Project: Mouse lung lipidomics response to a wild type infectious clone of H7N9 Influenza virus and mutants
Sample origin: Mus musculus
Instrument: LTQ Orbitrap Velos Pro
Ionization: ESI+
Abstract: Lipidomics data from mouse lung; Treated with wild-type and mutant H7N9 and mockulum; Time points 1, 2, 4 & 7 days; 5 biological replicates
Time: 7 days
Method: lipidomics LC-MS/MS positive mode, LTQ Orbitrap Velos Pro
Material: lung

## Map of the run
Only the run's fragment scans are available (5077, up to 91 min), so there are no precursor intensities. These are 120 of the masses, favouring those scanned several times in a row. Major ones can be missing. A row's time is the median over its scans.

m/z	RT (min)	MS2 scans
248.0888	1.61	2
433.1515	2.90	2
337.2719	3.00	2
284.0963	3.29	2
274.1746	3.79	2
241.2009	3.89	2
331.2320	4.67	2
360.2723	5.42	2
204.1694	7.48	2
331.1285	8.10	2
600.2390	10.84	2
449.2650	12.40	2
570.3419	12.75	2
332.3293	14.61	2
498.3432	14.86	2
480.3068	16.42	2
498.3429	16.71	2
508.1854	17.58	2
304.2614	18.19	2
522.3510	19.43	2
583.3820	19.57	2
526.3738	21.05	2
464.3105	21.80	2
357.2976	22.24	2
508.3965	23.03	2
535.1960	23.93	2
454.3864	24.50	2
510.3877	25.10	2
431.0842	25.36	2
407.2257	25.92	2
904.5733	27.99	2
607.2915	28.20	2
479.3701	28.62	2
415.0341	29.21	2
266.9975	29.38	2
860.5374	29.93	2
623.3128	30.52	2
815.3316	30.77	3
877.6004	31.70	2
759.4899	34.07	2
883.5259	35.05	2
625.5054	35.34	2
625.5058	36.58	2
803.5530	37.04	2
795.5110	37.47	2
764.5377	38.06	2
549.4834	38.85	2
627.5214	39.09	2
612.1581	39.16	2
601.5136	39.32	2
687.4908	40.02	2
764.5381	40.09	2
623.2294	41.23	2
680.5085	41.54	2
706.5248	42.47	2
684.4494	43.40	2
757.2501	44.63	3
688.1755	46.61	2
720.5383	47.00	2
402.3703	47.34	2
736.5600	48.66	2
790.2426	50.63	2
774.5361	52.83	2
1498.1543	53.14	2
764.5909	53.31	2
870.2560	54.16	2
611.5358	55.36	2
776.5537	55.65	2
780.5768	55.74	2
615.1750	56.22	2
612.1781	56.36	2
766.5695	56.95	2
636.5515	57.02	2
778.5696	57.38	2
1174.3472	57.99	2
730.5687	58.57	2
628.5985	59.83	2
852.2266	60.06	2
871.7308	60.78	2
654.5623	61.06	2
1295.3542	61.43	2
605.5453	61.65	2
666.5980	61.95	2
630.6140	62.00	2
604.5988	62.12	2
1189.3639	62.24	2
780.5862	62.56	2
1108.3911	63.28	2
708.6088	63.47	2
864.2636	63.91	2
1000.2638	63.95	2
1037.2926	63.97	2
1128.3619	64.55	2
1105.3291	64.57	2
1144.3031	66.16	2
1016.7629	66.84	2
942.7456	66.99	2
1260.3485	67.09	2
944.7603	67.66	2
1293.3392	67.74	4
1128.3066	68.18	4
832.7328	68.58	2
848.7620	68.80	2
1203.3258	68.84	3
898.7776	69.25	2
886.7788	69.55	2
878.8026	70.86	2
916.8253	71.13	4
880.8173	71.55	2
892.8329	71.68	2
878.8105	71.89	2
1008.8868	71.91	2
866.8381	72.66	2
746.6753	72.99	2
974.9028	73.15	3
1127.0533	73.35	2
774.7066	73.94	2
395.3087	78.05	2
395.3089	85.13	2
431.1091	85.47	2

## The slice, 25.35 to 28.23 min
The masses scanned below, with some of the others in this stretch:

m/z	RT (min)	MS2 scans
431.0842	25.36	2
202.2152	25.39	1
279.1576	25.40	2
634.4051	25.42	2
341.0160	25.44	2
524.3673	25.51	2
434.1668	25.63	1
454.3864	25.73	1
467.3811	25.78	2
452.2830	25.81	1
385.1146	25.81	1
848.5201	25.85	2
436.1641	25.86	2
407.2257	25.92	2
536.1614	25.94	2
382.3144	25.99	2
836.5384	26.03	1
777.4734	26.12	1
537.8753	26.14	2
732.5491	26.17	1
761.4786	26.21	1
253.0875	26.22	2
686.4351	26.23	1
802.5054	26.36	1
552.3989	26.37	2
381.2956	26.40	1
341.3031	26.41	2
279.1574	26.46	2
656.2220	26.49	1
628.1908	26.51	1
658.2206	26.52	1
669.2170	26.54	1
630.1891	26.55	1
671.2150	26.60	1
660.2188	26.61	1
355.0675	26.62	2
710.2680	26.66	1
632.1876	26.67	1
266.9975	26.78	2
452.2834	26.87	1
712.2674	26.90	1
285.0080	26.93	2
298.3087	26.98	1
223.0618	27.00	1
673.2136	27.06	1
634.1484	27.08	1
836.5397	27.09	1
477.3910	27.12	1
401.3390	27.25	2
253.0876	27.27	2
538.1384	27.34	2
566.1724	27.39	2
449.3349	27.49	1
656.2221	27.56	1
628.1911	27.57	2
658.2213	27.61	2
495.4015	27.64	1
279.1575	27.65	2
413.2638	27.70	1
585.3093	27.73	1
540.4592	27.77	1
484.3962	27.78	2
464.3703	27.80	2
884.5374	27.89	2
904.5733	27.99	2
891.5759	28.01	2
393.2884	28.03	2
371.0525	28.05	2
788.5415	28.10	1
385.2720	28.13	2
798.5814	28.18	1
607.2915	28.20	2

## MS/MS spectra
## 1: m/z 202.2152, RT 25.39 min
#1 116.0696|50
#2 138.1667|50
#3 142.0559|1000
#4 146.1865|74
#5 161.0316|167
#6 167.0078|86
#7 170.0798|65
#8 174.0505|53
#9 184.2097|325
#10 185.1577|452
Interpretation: Tentative composition C12H28NO+. Much of the strong signal is not assigned to this ion.

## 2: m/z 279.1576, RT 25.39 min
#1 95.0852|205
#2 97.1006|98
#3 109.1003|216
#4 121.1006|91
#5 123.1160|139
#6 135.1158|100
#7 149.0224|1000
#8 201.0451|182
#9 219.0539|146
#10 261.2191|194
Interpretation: Ion C16H23O4+, likely [M+H]+ of C16H22O4; structure open. Class: Benzene and substituted derivatives.
Peak formulas, by exact mass:
- m/z 95.0852 C7H11+
- m/z 97.1006 C7H13+
- m/z 109.1003 C8H13+
- m/z 121.1006 C9H13+
- m/z 123.1160 C9H15+
- m/z 135.1158 C10H15+
- m/z 149.0224 C8H5O3+

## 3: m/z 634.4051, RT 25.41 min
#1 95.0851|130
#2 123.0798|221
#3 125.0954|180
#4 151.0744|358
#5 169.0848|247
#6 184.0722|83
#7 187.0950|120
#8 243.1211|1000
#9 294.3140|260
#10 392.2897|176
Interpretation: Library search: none. Candidate ion formulas, none certain: C39H56NO6+, score 0.51; C32H61NO9P+, score 0.24. Assuming C39H56NO6+: fragment formulas: 294.3140 C20H40N+, 243.1211 C12H19O5+, 187.0950 C9H15O4+, 169.0848 C9H13O3+, 151.0744 C9H11O2+, 125.0954 C8H13O+, 123.0798 C8H11O+, 95.0851 C7H11+.

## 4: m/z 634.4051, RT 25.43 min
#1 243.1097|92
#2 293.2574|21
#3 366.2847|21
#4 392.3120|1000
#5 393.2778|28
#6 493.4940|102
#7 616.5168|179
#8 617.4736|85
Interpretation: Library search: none. Candidate ion formulas, none certain: C39H56NO6+, score 0.16.

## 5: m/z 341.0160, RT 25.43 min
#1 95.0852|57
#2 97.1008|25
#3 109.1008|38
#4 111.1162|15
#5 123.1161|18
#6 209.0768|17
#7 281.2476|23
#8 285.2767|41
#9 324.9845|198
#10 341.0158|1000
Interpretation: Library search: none. Candidate ion formulas, none certain: C10H15O9P2+, score 0.33. Low-mass fragments fit 123.1161 C9H15+, 111.1162 C8H15+, 109.1008 C8H13+, 97.1008 C7H13+, 95.0852 C7H11+.

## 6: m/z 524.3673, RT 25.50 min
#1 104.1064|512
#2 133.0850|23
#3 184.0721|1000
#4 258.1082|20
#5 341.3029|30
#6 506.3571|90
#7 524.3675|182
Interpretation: Level 3: LPC 18:0 | C26H54NO7P | [M+H]+.
Peak formulas, by exact mass:
- m/z 104.1064 C5H14NO+
- m/z 184.0721 C5H15NO4P+
- m/z 506.3571 C26H53NO6P+ (loss of H2O)
- m/z 524.3675 C26H55NO7P+ (precursor)

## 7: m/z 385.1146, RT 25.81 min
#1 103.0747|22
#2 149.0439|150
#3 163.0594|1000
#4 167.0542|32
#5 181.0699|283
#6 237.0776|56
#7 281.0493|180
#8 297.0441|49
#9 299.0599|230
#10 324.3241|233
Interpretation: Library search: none. No confident formula. Low-mass fragments fit 163.0594 C6H11O5+, 149.0439 C5H9O5+. Often a marker: 163.0594 (hexose oxonium); isomers are possible.

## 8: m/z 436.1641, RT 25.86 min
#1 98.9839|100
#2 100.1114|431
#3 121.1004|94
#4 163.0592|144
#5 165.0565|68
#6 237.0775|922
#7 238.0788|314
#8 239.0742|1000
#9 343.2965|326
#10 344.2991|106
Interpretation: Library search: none. No confident formula. Low-mass fragments fit 121.1004 C9H13+, 100.1114 C6H14N+.

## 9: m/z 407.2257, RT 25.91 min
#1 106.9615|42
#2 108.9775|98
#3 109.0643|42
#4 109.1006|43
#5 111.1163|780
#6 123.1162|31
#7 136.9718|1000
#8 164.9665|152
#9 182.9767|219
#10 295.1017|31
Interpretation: Ion C20H39O4S2+, likely [M+H]+ of C20H38O4S2; structure open.
Chance of each structure for C20H38O4S2 [M+H]+:
- CCCCC(CC)COC(=O)CSSCC(=O)OCC(CC)CCCC, p=0.13
- CC(C)CCCCCOC(=O)CSSCC(=O)OCCCCCC(C)C, p=0.12
- octyl 2-[(2-octoxy-2-oxoethyl)disulfanyl]acetate, CCCCCCCCOC(=O)CSSCC(=O)OCCCCCCCC, p=0.06
- other, p=0.69
Peak formulas, by exact mass:
- m/z 106.9615 C2H3OS2+
- m/z 108.9775 C2H5OS2+
- m/z 109.0643 C7H9O+
- m/z 109.1006 C8H13+
- m/z 111.1163 C8H15+
- m/z 136.9718 C3H5O2S2+
- m/z 164.9665 C4H5O3S2+
- m/z 182.9767 C4H7O4S2+

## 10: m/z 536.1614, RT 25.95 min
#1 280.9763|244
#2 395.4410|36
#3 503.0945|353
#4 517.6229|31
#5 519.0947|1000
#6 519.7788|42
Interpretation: Reads as siloxane background ion. A better scan would help confirm this.

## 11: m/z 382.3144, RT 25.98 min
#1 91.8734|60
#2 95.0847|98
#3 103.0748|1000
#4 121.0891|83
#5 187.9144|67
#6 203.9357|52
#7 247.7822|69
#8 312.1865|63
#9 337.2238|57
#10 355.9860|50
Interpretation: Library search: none. No confident formula. Low-mass fragments fit 103.0748 C5H11O2+, 95.0847 C7H11+.

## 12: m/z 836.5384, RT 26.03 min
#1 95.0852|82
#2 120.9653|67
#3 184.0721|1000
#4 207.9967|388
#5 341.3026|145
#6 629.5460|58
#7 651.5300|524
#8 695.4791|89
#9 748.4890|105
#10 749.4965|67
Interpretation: phosphatidylserine; PS 40:6; C46H78NO10P; [M+H]+.
Peak formulas, by exact mass:
- m/z 95.0852 C7H11+
- m/z 341.3026 C21H41O3+
- m/z 629.5460 C41H73O4+
- m/z 748.4890 C42H71NO8P+ (loss of C4H8O2)

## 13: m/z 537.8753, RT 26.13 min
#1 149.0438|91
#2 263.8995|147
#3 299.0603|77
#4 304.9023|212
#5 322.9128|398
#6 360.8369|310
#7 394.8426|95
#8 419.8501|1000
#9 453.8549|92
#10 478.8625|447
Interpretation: Reads as inorganic or metal-containing ion.

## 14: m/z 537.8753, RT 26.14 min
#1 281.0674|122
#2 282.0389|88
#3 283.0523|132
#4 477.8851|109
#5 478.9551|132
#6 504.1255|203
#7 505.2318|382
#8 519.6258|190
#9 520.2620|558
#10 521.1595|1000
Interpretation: Reads as inorganic or metal-containing ion. A better scan would help confirm this.

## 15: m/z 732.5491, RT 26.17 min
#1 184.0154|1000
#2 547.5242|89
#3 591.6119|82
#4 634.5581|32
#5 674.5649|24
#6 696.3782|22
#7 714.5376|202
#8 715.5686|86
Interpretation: Tentative composition C40H79NO8P+.
Peak formulas, by exact mass:
- m/z 184.0154 C7H7NO3P+
- m/z 714.5376 C40H77NO7P+ (loss of H2O)

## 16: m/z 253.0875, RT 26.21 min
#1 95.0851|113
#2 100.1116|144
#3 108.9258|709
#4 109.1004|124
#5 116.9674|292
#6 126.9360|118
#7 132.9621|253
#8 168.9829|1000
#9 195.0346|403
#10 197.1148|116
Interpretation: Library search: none. No confident formula. Low-mass fragments fit 109.1004 C8H13+, 95.0851 C7H11+.

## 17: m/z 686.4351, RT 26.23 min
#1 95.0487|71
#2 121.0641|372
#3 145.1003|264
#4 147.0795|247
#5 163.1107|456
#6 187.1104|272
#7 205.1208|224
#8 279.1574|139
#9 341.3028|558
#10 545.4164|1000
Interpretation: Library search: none. Candidate ion formulas, none certain: C35H64N3O8S+, score 0.09. Precursor loses C2H8NO4P to 545.4164. Low-mass fragments fit 163.1107 C11H15O+, 145.1003 C11H13+, 121.0641 C8H9O+, 95.0487 C6H7O+.

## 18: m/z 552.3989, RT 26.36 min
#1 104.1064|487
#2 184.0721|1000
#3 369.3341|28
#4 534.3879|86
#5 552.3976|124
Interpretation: LPC 20:0, C28H58NO7P, [M+H]+; lysophosphatidylcholine by its class-specific fragments. The spectrum gives chain length, not branching or attachment site.
Peak formulas, by exact mass:
- m/z 104.1064 C5H14NO+
- m/z 184.0721 C5H15NO4P+
- m/z 534.3879 C28H57NO6P+ (loss of H2O)
- m/z 552.3976 C28H59NO7P+ (precursor)

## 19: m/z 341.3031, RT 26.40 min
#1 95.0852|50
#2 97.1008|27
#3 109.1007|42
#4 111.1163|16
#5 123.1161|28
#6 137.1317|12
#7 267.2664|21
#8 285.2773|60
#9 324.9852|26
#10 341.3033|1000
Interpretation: Composition C21H41O3+; not identified further.
Peak formulas, by exact mass:
- m/z 95.0852 C7H11+
- m/z 97.1008 C7H13+
- m/z 109.1007 C8H13+
- m/z 111.1163 C8H15+
- m/z 123.1161 C9H15+
- m/z 137.1317 C10H17+
- m/z 267.2664 C18H35O+ (loss of C3H6O2)
- m/z 285.2773 C18H37O2+ (loss of C3H4O)
- m/z 341.3033 C21H41O3+ (precursor)

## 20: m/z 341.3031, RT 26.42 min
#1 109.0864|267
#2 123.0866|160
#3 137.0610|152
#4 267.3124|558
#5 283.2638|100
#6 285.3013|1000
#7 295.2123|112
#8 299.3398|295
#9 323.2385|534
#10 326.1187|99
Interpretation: Composition C21H41O3+; not identified further. A better scan would help confirm this. Much of the strong signal is not assigned to this ion.

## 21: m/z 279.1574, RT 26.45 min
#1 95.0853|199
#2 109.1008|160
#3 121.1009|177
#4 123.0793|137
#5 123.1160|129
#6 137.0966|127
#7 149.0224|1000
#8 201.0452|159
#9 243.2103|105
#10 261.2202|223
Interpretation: Ion C16H23O4+, likely [M+H]+ of C16H22O4; structure open.
Peak formulas, by exact mass:
- m/z 95.0853 C7H11+
- m/z 109.1008 C8H13+
- m/z 121.1009 C9H13+
- m/z 123.0793 C8H11O+
- m/z 123.1160 C9H15+
- m/z 149.0224 C8H5O3+

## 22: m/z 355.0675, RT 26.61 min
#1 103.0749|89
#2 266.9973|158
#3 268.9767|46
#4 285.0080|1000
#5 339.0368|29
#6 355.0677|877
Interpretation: Reads as siloxane background ion.

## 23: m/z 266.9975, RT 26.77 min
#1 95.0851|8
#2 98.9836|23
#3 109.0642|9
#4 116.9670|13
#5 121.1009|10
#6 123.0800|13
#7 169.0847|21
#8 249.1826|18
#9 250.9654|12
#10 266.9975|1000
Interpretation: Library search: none. No confident formula.

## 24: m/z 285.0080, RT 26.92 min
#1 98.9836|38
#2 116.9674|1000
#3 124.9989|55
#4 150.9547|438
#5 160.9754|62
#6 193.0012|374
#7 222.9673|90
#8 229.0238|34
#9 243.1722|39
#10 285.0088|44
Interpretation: Reads as inorganic or metal-containing ion.

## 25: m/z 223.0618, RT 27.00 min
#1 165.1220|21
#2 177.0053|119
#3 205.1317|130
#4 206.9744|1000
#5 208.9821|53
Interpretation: Reads as siloxane background ion. A better scan would help confirm this.

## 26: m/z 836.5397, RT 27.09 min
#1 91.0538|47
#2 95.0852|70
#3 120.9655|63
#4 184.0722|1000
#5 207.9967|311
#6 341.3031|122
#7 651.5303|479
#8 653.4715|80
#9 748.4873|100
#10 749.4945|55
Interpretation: phosphatidylserine; PS 40:6; C46H78NO10P; [M+H]+.
Peak formulas, by exact mass:
- m/z 91.0538 C7H7+
- m/z 95.0852 C7H11+
- m/z 341.3031 C21H41O3+
- m/z 748.4873 C42H71NO8P+ (loss of C4H8O2)

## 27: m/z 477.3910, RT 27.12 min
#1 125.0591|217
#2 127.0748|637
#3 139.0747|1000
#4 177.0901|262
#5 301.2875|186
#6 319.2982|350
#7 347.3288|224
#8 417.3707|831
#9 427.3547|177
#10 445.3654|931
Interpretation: Composition C30H53O4+; not identified further.
Peak formulas, by exact mass:
- m/z 125.0591 C7H9O2+
- m/z 127.0748 C7H11O2+
- m/z 139.0747 C8H11O2+
- m/z 177.0901 C11H13O2+
- m/z 301.2875 C22H37+
- m/z 319.2982 C22H39O+
- m/z 347.3288 C24H43O+
- m/z 417.3707 C28H49O2+ (loss of C2H4O2)
- m/z 427.3547 C29H47O2+
- m/z 445.3654 C29H49O3+ (loss of CH4O)

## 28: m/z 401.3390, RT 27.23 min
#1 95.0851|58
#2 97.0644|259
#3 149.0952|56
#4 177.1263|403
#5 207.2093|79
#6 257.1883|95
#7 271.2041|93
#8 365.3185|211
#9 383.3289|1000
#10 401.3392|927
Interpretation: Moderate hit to 7-alpha-hydroxy-4-cholesten-3-one, CC(C)CCCC(C)C1CCC2C3C(O)CC4=CC(=O)CCC4(C)C3CCC12C; C27H44O2 as [M+H]+. The formula is firmer than the structure. The spectrum does not separate it from 7alpha-Hydroxy-4-cholesten-3-one (CC(C)CCCC(C)C1CCC2C3C(O)C=C4CC(=O)CCC4(C)C3CCC12C).
Peak formulas, by exact mass:
- m/z 95.0851 C7H11+
- m/z 97.0644 C6H9O+
- m/z 149.0952 C10H13O+
- m/z 177.1263 C12H17O+
- m/z 207.2093 C15H27+
- m/z 257.1883 C18H25O+
- m/z 271.2041 C19H27O+
- m/z 365.3185 C27H41+ (loss of 2 H2O)
- m/z 383.3289 C27H43O+ (loss of H2O)
- m/z 401.3392 C27H45O2+ (precursor)

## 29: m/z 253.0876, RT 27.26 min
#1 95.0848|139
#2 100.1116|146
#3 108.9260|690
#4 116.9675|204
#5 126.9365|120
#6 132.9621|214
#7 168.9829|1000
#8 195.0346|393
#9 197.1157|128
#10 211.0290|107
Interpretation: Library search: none. No confident formula. Low-mass fragments fit 95.0848 C7H11+.

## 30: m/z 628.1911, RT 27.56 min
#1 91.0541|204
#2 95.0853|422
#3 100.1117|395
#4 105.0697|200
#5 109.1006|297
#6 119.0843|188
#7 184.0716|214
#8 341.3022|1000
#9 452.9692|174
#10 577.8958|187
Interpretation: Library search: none. No confident formula. Low-mass fragments fit 119.0843 C9H11+, 109.1006 C8H13+, 105.0697 C8H9+, 100.1117 C6H14N+, 95.0853 C7H11+, 91.0541 C7H7+. Often a marker: 91.0541 (benzyl or tropylium); isomers are possible.

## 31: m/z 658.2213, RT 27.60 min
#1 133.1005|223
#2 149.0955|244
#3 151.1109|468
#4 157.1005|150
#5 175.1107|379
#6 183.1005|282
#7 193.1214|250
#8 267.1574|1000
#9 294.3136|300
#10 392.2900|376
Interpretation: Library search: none. Candidate ion formulas, none certain: C29H41NO14P+, score 0.14. Low-mass fragments fit 157.1005 C12H13+, 151.1109 C10H15O+, 149.0955 C10H13O+, 133.1005 C10H13+.

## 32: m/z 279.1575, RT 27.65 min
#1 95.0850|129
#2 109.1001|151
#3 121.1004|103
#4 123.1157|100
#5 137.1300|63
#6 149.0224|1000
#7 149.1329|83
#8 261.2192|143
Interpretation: Ion C16H23O4+, likely [M+H]+ of C16H22O4; structure open.
Peak formulas, by exact mass:
- m/z 95.0850 C7H11+
- m/z 109.1001 C8H13+
- m/z 121.1004 C9H13+
- m/z 123.1157 C9H15+
- m/z 149.0224 C8H5O3+

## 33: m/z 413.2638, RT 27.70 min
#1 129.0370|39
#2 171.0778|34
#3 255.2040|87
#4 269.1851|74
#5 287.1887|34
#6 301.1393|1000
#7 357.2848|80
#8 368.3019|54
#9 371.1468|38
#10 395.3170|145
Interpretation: Tentative composition C24H38NaO4+.
Chance of each structure for C24H38O4 [M+Na]+:
- Diisooctyl phthalate, CC(C)CCCCCOC(=O)c1ccccc1C(=O)OCCCCCC(C)C, p=0.05
- Dioctyl Phthalate, CCCCCCCCOC(=O)c1ccccc1C(=O)OCCCCCCCC, p=0.05
- other, p=0.90
Peak formulas, by exact mass:
- m/z 269.1851 C17H26NaO+
- m/z 301.1393 C16H22NaO4+

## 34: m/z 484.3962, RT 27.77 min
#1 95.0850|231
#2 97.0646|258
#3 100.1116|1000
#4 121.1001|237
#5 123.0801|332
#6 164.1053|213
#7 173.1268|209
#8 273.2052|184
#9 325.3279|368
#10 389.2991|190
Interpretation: Tentative composition C28H54NO5+.
Peak formulas, by exact mass:
- m/z 95.0850 C7H11+
- m/z 97.0646 C6H9O+
- m/z 100.1116 C6H14N+
- m/z 121.1001 C9H13+
- m/z 123.0801 C8H11O+
- m/z 164.1053 C10H14NO+
- m/z 273.2052 C15H29O4+

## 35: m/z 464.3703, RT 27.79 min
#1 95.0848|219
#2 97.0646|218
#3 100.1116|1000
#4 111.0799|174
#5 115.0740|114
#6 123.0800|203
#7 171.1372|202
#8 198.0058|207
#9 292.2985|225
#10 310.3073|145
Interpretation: Tentative composition C28H50NO4+. A better scan would help confirm this.
Peak formulas, by exact mass:
- m/z 95.0848 C7H11+
- m/z 97.0646 C6H9O+
- m/z 100.1116 C6H14N+
- m/z 111.0799 C7H11O+
- m/z 115.0740 C6H11O2+
- m/z 123.0800 C8H11O+
- m/z 171.1372 C10H19O2+
- m/z 292.2985 C20H38N+

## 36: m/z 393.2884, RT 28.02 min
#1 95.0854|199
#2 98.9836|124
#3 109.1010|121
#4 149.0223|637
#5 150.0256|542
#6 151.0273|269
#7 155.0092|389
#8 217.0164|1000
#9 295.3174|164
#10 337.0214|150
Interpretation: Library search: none. No confident formula. Low-mass fragments fit 109.1010 C8H13+, 95.0854 C7H11+.

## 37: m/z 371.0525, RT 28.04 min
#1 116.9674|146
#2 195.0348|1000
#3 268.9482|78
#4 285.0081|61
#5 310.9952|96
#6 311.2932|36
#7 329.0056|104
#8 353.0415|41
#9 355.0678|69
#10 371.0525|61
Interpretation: Reads as metal adduct ion. A better scan would help confirm this.

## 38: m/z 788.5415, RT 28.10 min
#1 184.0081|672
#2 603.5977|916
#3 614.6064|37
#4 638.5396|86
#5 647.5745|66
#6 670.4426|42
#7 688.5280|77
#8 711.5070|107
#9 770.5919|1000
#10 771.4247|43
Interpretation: Tentative composition C42H79NO10P+. A better scan would help confirm this.

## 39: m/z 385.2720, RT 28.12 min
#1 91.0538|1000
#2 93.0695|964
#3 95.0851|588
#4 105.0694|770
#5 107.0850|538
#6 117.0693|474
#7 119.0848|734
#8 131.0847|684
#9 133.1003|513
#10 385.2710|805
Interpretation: Composition C25H37O3+; not identified further.
Peak formulas, by exact mass:
- m/z 91.0538 C7H7+
- m/z 93.0695 C7H9+
- m/z 95.0851 C7H11+
- m/z 105.0694 C8H9+
- m/z 107.0850 C8H11+
- m/z 117.0693 C9H9+
- m/z 119.0848 C9H11+
- m/z 131.0847 C10H11+
- m/z 133.1003 C10H13+
- m/z 385.2710 C25H37O3+ (precursor)

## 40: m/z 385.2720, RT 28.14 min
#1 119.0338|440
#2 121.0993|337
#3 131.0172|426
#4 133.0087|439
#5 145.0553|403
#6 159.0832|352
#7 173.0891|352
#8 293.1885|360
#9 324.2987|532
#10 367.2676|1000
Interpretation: Composition C25H37O3+; not identified further. A better scan would help confirm this. Much of the strong signal is not assigned to this ion.

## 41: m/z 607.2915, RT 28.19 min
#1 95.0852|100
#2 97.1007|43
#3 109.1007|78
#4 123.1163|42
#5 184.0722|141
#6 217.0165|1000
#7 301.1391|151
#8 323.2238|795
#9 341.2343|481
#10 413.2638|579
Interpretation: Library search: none. No confident formula. Low-mass fragments fit 109.1007 C8H13+, 95.0852 C7H11+.

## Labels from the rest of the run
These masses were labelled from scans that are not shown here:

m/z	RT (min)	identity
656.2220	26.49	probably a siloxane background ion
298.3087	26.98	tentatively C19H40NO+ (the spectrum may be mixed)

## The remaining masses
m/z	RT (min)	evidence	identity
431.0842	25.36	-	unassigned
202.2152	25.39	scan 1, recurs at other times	tentatively C12H28NO+ (the spectrum may be mixed) (perhaps background, or a peak's tail)
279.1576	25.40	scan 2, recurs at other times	probably C16H22O4 [M+H]+ (perhaps background, or a peak's tail)
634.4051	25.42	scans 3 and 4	unassigned
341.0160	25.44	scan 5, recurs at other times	unassigned (perhaps background, or a peak's tail)
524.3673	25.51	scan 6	LPC 18:0, C26H54NO7P [M+H]+
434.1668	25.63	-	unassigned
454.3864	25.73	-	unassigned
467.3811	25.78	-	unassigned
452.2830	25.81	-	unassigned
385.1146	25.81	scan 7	unassigned
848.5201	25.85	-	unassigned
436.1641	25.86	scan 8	unassigned
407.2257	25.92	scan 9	probably C20H38O4S2 [M+H]+
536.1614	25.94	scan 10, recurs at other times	probably a siloxane background ion (perhaps background, or a peak's tail)
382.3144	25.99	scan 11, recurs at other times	unassigned (perhaps background, or a peak's tail)
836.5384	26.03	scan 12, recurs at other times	PS 40:6, C46H78NO10P [M+H]+ (perhaps background, or a peak's tail)
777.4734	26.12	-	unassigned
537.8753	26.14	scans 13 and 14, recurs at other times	probably an inorganic or metal-containing ion (perhaps background, or a peak's tail)
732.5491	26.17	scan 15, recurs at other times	tentatively C40H79NO8P+ (perhaps background, or a peak's tail)
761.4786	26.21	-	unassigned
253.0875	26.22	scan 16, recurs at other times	unassigned (perhaps background, or a peak's tail)
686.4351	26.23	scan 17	unassigned
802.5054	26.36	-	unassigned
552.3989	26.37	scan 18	LPC 20:0, C28H58NO7P [M+H]+
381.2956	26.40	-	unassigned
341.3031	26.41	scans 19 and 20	C21H41O3+
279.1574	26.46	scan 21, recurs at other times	probably C16H22O4 [M+H]+ (perhaps background, or a peak's tail)
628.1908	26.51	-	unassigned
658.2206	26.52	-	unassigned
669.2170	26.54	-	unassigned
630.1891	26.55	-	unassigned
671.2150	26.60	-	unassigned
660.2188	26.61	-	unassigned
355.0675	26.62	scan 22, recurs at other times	probably a siloxane background ion (perhaps background, or a peak's tail)
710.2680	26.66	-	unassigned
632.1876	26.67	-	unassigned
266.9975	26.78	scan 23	unassigned
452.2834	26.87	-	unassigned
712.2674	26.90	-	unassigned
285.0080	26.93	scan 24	probably an inorganic or metal-containing ion
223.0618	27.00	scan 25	probably a siloxane background ion
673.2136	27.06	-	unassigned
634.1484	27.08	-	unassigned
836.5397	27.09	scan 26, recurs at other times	PS 40:6, C46H78NO10P [M+H]+ (perhaps background, or a peak's tail)
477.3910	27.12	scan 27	C30H53O4+
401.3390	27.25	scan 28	tentatively 7-alpha-hydroxy-4-cholesten-3-one or an isomer, C27H44O2 [M+H]+
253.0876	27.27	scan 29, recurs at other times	unassigned (perhaps background, or a peak's tail)
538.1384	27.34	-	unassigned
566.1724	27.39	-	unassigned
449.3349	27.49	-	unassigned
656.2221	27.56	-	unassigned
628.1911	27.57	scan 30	unassigned
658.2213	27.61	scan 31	unassigned
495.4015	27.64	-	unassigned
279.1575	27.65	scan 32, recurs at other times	probably C16H22O4 [M+H]+ (perhaps background, or a peak's tail)
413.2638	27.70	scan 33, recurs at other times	tentatively C24H38NaO4+ (perhaps background, or a peak's tail)
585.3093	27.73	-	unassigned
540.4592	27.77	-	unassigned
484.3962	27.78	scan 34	tentatively C28H54NO5+
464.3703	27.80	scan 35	tentatively C28H50NO4+
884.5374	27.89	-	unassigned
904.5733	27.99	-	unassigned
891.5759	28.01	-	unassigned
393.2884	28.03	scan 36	unassigned
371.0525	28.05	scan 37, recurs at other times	probably a metal adduct ion (perhaps background, or a peak's tail)
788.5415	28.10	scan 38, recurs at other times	tentatively C42H79NO10P+ (perhaps background, or a peak's tail)
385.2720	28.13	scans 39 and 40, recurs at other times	C25H37O3+ (perhaps background, or a peak's tail)
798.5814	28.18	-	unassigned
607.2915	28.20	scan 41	unassigned